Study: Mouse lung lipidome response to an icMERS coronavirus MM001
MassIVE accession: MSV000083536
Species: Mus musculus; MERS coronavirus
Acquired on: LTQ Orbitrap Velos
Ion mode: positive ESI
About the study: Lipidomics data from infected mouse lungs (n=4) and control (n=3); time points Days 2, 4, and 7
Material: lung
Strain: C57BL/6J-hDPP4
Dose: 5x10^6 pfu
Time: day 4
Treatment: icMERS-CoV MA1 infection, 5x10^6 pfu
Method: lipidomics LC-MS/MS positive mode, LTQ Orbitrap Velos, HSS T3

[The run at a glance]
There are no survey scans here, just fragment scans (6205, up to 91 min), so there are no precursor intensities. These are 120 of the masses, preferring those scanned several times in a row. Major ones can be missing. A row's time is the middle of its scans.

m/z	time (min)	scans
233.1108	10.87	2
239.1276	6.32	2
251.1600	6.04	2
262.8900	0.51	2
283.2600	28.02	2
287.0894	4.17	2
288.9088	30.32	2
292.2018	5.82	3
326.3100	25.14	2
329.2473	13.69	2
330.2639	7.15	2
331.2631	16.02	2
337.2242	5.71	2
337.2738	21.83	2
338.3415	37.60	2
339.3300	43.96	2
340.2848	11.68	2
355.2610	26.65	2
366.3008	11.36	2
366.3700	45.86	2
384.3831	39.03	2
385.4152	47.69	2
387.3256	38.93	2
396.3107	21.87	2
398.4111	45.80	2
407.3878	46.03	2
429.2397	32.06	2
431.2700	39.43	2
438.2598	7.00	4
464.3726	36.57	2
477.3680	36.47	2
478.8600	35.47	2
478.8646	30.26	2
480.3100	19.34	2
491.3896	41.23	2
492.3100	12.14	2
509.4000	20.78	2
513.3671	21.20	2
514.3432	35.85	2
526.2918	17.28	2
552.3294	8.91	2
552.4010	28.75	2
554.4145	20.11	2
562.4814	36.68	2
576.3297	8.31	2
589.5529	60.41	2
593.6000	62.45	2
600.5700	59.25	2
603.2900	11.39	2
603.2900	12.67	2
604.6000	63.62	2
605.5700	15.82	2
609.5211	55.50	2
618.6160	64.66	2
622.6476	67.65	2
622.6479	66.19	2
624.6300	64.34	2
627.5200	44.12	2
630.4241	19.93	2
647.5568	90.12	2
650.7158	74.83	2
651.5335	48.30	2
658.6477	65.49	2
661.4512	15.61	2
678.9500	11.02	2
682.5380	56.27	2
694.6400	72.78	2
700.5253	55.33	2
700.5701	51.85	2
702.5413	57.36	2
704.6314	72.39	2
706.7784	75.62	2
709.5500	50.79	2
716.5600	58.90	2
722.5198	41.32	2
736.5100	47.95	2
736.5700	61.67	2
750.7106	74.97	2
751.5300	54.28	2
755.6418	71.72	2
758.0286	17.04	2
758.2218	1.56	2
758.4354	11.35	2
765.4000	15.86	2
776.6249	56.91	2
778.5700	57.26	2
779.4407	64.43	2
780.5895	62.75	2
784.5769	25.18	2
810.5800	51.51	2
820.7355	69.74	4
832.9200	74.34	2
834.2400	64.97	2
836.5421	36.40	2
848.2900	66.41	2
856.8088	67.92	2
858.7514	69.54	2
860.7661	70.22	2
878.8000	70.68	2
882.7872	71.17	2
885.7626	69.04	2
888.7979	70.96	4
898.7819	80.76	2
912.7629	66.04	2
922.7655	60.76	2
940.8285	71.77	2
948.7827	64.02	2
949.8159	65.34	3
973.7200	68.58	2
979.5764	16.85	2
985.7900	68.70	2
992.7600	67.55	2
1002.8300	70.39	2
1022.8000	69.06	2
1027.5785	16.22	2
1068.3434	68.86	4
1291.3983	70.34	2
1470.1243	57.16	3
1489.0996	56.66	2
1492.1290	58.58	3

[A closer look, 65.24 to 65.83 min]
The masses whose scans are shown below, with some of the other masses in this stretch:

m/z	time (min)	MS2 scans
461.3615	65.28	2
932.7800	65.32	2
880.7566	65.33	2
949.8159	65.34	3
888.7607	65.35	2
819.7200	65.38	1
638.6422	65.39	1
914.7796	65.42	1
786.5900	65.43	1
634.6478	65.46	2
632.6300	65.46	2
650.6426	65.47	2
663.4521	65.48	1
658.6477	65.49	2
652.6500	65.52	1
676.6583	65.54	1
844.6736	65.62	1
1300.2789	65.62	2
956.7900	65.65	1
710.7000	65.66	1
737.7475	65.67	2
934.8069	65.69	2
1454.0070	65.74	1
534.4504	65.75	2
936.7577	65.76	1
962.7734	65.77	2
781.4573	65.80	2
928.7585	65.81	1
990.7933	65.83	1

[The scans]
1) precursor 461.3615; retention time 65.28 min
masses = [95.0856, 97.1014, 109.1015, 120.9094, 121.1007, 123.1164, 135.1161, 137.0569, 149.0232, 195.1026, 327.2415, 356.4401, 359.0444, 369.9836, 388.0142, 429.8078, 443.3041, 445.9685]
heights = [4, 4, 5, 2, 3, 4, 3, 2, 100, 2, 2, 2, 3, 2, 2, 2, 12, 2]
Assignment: Ion C29H49O4+, likely [M+H]+ of C29H48O4; structure open. Estimated probability 0.88. Likely class: Benzene and substituted derivatives.
Candidates for C29H48O4 [M+H]+, with the chance of each: 1-O-decyl 2-O-undecyl benzene-1,2-dicarboxylate, CCCCCCCCCCCOC(=O)c1ccccc1C(=O)OCCCCCCCCCC 0.19; 2-henicosoxycarbonylbenzoic acid, CCCCCCCCCCCCCCCCCCCCCOC(=O)c1ccccc1C(=O)O 0.07; 1-O-decyl 2-O-(9-methyldecyl) benzene-1,2-dicarboxylate, CCCCCCCCCCOC(=O)c1ccccc1C(=O)OCCCCCCCCC(C)C 0.03; something else 0.71
Peak assignments: m/z 109.1015 C8H13+; m/z 149.0232 C8H5O3+

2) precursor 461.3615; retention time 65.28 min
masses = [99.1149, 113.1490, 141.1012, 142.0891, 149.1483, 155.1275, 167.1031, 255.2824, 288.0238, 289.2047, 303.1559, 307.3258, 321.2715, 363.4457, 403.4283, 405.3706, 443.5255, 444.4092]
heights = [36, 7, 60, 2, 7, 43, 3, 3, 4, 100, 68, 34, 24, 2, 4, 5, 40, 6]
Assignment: The ion is C29H49O4+. A better scan would help confirm this. Much of the strong signal is not assigned to this ion.

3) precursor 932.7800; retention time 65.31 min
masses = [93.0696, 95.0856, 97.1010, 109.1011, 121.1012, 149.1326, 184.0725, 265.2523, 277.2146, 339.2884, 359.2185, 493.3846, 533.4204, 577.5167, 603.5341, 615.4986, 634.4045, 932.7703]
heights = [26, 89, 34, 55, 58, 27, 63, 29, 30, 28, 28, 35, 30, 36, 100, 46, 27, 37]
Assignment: Low-mass fragments fit 149.1326 C11H17+, 121.1012 C9H13+, 109.1011 C8H13+, 97.1010 C7H13+, 95.0856 C7H11+, 93.0696 C7H9+.

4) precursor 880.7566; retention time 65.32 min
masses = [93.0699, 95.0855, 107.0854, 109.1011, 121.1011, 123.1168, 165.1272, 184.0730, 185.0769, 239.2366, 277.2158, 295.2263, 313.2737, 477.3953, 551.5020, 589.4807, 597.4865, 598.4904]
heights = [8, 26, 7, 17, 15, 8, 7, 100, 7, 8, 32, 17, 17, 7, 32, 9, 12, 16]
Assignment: Low-mass fragments fit 123.1168 C9H15+, 121.1011 C9H13+, 109.1011 C8H13+, 107.0854 C8H11+, 95.0855 C7H11+, 93.0699 C7H9+.

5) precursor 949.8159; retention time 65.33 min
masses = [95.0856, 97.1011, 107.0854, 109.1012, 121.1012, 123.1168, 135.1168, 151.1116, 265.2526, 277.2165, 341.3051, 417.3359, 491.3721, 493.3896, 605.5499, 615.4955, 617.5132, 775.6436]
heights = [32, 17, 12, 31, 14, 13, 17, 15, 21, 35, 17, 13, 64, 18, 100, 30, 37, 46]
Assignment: Ion formula probably C62H109O6+.
Peak assignments: m/z 95.0856 C7H11+; m/z 97.1011 C7H13+; m/z 107.0854 C8H11+; m/z 109.1012 C8H13+; m/z 121.1012 C9H13+; m/z 123.1168 C9H15+; m/z 135.1168 C10H15+; m/z 151.1116 C10H15O+; m/z 265.2526 C18H33O+; m/z 277.2165 C18H29O2+; m/z 341.3051 C21H41O3+; m/z 417.3359 C27H45O3+; m/z 491.3721 C30H51O5+; m/z 493.3896 C30H53O5+; m/z 605.5499 C39H73O4+; m/z 615.4955 C39H67O5+; m/z 617.5132 C39H69O5+

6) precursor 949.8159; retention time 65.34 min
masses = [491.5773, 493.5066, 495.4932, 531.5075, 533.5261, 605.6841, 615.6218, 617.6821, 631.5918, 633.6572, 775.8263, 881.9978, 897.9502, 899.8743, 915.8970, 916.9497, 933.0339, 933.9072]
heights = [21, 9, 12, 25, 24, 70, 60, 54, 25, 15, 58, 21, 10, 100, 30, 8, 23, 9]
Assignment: Ion formula probably C62H109O6+. A better scan would help confirm this. Much of the strong signal is not assigned to this ion.

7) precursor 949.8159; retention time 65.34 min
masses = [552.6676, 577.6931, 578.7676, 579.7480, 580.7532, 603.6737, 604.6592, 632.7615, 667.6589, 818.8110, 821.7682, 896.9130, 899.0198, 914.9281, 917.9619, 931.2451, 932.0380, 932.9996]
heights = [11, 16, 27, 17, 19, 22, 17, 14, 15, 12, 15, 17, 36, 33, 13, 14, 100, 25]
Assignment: Ion formula probably C62H109O6+. A better scan would help confirm this.

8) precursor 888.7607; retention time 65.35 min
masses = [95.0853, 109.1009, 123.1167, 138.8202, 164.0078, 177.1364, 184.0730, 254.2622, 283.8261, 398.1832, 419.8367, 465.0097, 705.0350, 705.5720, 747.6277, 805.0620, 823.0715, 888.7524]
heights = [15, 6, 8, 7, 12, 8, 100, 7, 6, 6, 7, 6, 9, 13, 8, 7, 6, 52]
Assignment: Low-mass fragments fit 123.1167 C9H15+, 109.1009 C8H13+, 95.0853 C7H11+.

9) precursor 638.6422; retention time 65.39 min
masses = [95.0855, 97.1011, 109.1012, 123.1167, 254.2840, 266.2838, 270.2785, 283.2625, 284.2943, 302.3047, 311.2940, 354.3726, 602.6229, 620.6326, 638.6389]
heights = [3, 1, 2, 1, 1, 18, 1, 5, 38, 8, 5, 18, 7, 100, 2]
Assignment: Likely the lipid Cer 41:0;O2 (C41H83NO3, [M+H]+). Estimated probability 0.82.
Peak assignments: m/z 266.2838 C18H36N+; m/z 283.2625 C18H35O2+; m/z 284.2943 C18H38NO+; m/z 302.3047 C18H40NO2+; m/z 311.2940 C20H39O2+; m/z 354.3726 C23H48NO+; m/z 602.6229 C41H80NO+; m/z 620.6326 C41H82NO2+; m/z 638.6389 C41H84NO3+ (precursor)

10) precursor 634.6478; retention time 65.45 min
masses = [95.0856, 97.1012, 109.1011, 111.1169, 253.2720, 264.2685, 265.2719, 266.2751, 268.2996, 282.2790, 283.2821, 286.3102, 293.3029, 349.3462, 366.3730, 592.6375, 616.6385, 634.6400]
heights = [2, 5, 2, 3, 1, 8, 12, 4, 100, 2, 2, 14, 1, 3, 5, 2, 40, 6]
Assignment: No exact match. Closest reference: Cer 42:2;O2 ([M+H-H2O]+ 630.6184), shifted by +4.0313 (+H4). That gives C42H84NO2+. Most simply four more hydrogens, position undetermined. The formula is firmer than the structure.
Peak assignments: m/z 264.2685 C18H34N+; m/z 268.2996 C18H38N+; m/z 282.2790 C18H36NO+; m/z 286.3102 C18H40NO+; m/z 616.6385 C42H82NO+

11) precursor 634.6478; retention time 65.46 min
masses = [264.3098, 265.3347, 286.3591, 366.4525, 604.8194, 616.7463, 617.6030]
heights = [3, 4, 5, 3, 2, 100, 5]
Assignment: The ion is C42H84NO2+. A better scan would help confirm this. Much of the strong signal is not assigned to this ion.

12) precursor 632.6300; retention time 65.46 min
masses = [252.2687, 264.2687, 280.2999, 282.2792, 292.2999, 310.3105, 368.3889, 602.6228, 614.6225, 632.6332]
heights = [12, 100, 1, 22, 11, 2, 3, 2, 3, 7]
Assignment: The ion is C42H82NO2+. Estimated probability 1.00.
Peak assignments: m/z 252.2687 C17H34N+; m/z 264.2687 C18H34N+; m/z 282.2792 C18H36NO+; m/z 292.2999 C20H38N+; m/z 632.6332 C42H82NO2+ (precursor)

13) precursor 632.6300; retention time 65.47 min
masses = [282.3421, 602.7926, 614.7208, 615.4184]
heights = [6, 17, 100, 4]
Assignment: The ion is C42H82NO2+. A better scan would help confirm this. Much of the strong signal is not assigned to this ion.

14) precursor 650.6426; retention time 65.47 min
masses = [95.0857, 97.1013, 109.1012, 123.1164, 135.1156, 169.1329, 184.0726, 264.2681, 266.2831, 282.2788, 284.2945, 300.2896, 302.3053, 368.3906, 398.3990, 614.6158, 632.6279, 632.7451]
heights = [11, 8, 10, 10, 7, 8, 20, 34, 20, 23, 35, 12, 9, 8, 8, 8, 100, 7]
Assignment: The fragments point to ceramide: Cer 18:1;O2/24:0, C42H83NO3, [M+H]+.
Peak assignments: m/z 95.0857 C7H11+; m/z 97.1013 C7H13+; m/z 109.1012 C8H13+; m/z 123.1164 C9H15+; m/z 135.1156 C10H15+; m/z 264.2681 C18H34N+; m/z 266.2831 C18H36N+; m/z 282.2788 C18H36NO+; m/z 284.2945 C18H38NO+; m/z 300.2896 C18H38NO2+; m/z 302.3053 C18H40NO2+; m/z 368.3906 C24H50NO+; m/z 398.3990 C25H52NO2+

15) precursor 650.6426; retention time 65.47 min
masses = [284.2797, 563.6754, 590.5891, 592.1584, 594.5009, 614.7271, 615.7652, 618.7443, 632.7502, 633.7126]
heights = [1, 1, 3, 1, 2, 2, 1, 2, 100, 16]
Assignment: Ion formula probably C42H84NO3+.

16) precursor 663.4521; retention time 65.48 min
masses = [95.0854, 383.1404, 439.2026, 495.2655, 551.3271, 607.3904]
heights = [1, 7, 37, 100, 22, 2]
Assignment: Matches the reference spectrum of Tris(2,4-di-tert-butylphenyl)phosphate. Formula C42H63O4P, ion [M+H]+, structure CC(C)(C)c1ccc(OP(=O)(Oc2ccc(C(C)(C)C)cc2C(C)(C)C)Oc2ccc(C(C)(C)C)cc2C(C)(C)C)c(C(C)(C)C)c1.
Peak assignments: m/z 383.1404 C22H24O4P+; m/z 439.2026 C26H32O4P+; m/z 495.2655 C30H40O4P+; m/z 551.3271 C34H48O4P+; m/z 607.3904 C38H56O4P+

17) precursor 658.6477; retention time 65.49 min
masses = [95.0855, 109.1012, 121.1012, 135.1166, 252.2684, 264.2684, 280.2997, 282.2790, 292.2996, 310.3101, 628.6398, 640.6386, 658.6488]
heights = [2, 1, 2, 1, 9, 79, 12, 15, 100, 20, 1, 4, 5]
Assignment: ceramide; Cer 44:2;O2; C44H85NO3; [M+H-H2O]+.
Peak assignments: m/z 252.2684 C17H34N+; m/z 264.2684 C18H34N+; m/z 280.2997 C19H38N+; m/z 282.2790 C18H36NO+; m/z 292.2996 C20H38N+; m/z 310.3101 C20H40NO+; m/z 658.6488 C44H84NO2+ (precursor)

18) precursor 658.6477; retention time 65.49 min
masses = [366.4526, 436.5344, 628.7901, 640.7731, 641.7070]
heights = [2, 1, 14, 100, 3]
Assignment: The ion is C44H84NO2+. A better scan would help confirm this. Much of the strong signal is not assigned to this ion.

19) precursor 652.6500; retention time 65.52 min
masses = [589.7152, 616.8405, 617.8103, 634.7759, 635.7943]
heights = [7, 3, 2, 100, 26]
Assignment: Ion formula probably C42H84NO3+. What was isolated is the M+2 isotope of that ion.

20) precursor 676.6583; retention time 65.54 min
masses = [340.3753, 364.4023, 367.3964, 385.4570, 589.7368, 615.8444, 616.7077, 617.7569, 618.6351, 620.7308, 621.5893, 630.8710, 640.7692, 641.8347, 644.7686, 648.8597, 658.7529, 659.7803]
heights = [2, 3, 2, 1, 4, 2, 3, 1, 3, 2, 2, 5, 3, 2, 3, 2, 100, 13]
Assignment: Ion formula probably C44H86NO3+. Another ion of the same compound would help confirm this.

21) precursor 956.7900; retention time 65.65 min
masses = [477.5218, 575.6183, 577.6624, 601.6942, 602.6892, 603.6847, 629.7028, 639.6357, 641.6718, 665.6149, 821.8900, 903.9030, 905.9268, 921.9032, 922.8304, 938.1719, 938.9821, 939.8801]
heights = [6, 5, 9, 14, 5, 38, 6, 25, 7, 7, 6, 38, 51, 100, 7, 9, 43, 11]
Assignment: Ion formula probably C57H107NNaO8+. Another ion of the same compound would help confirm this. Much of the strong signal is not assigned to this ion.

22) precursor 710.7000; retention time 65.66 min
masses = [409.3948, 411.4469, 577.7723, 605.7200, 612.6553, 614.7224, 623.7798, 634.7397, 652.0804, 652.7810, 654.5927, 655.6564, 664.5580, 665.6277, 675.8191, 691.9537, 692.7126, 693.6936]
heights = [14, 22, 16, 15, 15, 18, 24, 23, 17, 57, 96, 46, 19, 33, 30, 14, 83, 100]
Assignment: Ion formula probably C45H92NO4+.

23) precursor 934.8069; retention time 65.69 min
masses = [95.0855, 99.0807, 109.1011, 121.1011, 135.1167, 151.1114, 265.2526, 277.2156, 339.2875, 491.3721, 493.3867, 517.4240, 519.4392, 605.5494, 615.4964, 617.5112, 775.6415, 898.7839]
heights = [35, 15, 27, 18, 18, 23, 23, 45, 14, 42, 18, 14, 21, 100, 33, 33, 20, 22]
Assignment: The ion is C57H108NO8+. Estimated probability 0.91.
Peak assignments: m/z 95.0855 C7H11+; m/z 99.0807 C6H11O+; m/z 109.1011 C8H13+; m/z 121.1011 C9H13+; m/z 135.1167 C10H15+; m/z 151.1114 C10H15O+; m/z 265.2526 C18H33O+; m/z 277.2156 C18H29O2+; m/z 339.2875 C21H39O3+; m/z 491.3721 C30H51O5+; m/z 493.3867 C30H53O5+; m/z 517.4240 C33H57O4+; m/z 519.4392 C33H59O4+; m/z 605.5494 C39H73O4+; m/z 617.5112 C39H69O5+; m/z 775.6415 C48H87O7+; m/z 898.7839 C57H104NO6+

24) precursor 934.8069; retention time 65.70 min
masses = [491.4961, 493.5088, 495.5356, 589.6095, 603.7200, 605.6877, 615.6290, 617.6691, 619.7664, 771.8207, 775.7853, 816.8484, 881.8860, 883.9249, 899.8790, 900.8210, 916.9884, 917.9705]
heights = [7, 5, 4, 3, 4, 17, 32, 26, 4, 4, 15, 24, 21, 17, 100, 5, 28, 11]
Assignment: Ion formula probably C57H108NO8+. A better scan would help confirm this. Much of the strong signal is not assigned to this ion.

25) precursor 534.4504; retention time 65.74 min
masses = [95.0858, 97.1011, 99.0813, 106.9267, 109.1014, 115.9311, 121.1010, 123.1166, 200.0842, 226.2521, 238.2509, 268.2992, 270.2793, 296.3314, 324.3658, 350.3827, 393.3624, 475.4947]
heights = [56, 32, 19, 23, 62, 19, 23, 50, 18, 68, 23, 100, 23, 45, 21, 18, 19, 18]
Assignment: Formula candidates: C33H60NO4+ 0.73. If C33H60NO4+: assigned product ions: 296.3314 C20H42N+, 270.2793 C17H36NO+, 268.2992 C18H38N+, 238.2509 C16H32N+, 226.2521 C15H32N+, 123.1166 C9H15+, 121.1010 C9H13+, 109.1014 C8H13+, 99.0813 C6H11O+, 97.1011 C7H13+, 95.0858 C7H11+.

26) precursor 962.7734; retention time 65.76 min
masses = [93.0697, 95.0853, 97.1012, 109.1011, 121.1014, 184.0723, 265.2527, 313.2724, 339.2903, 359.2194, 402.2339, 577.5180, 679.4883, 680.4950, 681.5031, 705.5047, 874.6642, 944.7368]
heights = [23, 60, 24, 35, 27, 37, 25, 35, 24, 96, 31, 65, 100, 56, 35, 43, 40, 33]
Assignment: Low-mass fragments fit 121.1014 C9H13+, 109.1011 C8H13+, 97.1012 C7H13+, 95.0853 C7H11+, 93.0697 C7H9+.

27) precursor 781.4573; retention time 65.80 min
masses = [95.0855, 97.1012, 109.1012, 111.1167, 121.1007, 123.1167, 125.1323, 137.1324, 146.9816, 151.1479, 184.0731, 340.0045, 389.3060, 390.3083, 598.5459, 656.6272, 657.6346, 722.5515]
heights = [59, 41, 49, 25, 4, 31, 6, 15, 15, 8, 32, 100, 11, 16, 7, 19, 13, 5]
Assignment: Low-mass fragments fit 151.1479 C11H19+, 137.1324 C10H17+, 125.1323 C9H17+, 123.1167 C9H15+, 111.1167 C8H15+, 109.1012 C8H13+, 97.1012 C7H13+, 95.0855 C7H11+.

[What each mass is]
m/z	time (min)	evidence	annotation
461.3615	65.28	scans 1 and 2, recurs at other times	probably C29H48O4 [M+H]+ (perhaps background, or a peak's tail)
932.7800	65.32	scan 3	unlabelled
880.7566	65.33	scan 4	unlabelled
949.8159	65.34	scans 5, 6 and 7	tentatively C62H109O6+
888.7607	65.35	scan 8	unlabelled
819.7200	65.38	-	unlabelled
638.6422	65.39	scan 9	likely Cer 41:0;O2, C41H83NO3 [M+H]+
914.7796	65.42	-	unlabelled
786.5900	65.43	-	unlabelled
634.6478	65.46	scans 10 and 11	C42H84NO2+
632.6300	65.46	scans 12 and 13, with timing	probably [M+H-H2O]+ of the molecule that gives 650.6426 (Cer 18:1;O2/24:0)
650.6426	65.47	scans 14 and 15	Cer 18:1;O2/24:0, C42H83NO3 [M+H]+
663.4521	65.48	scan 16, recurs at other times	putatively Tris(2,4-di-tert-butylphenyl)phosphate, C42H63O4P [M+H]+, usually a lab contaminant (perhaps background, or a peak's tail)
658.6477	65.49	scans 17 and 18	Cer 44:2;O2, C44H85NO3 [M+H-H2O]+
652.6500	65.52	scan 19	perhaps an isotope peak of C42H84NO3+
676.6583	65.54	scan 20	tentatively C44H86NO3+
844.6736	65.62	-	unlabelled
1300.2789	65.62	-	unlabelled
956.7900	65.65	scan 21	tentatively C57H107NNaO8+ (the spectrum may be mixed)
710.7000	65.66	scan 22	tentatively C45H92NO4+
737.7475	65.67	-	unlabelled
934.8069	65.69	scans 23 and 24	C57H108NO8+
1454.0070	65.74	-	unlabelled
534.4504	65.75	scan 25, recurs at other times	unlabelled (perhaps background, or a peak's tail)
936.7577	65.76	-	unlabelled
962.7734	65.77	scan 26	unlabelled
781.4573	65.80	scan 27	unlabelled
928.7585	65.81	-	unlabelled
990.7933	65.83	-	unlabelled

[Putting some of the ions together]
- At 65.47 min, 2 masses probably come from one molecule, Cer 18:1;O2/24:0 (C42H83NO3): 650.6426 [M+H]+ and 632.6300 [M+H-H2O]+.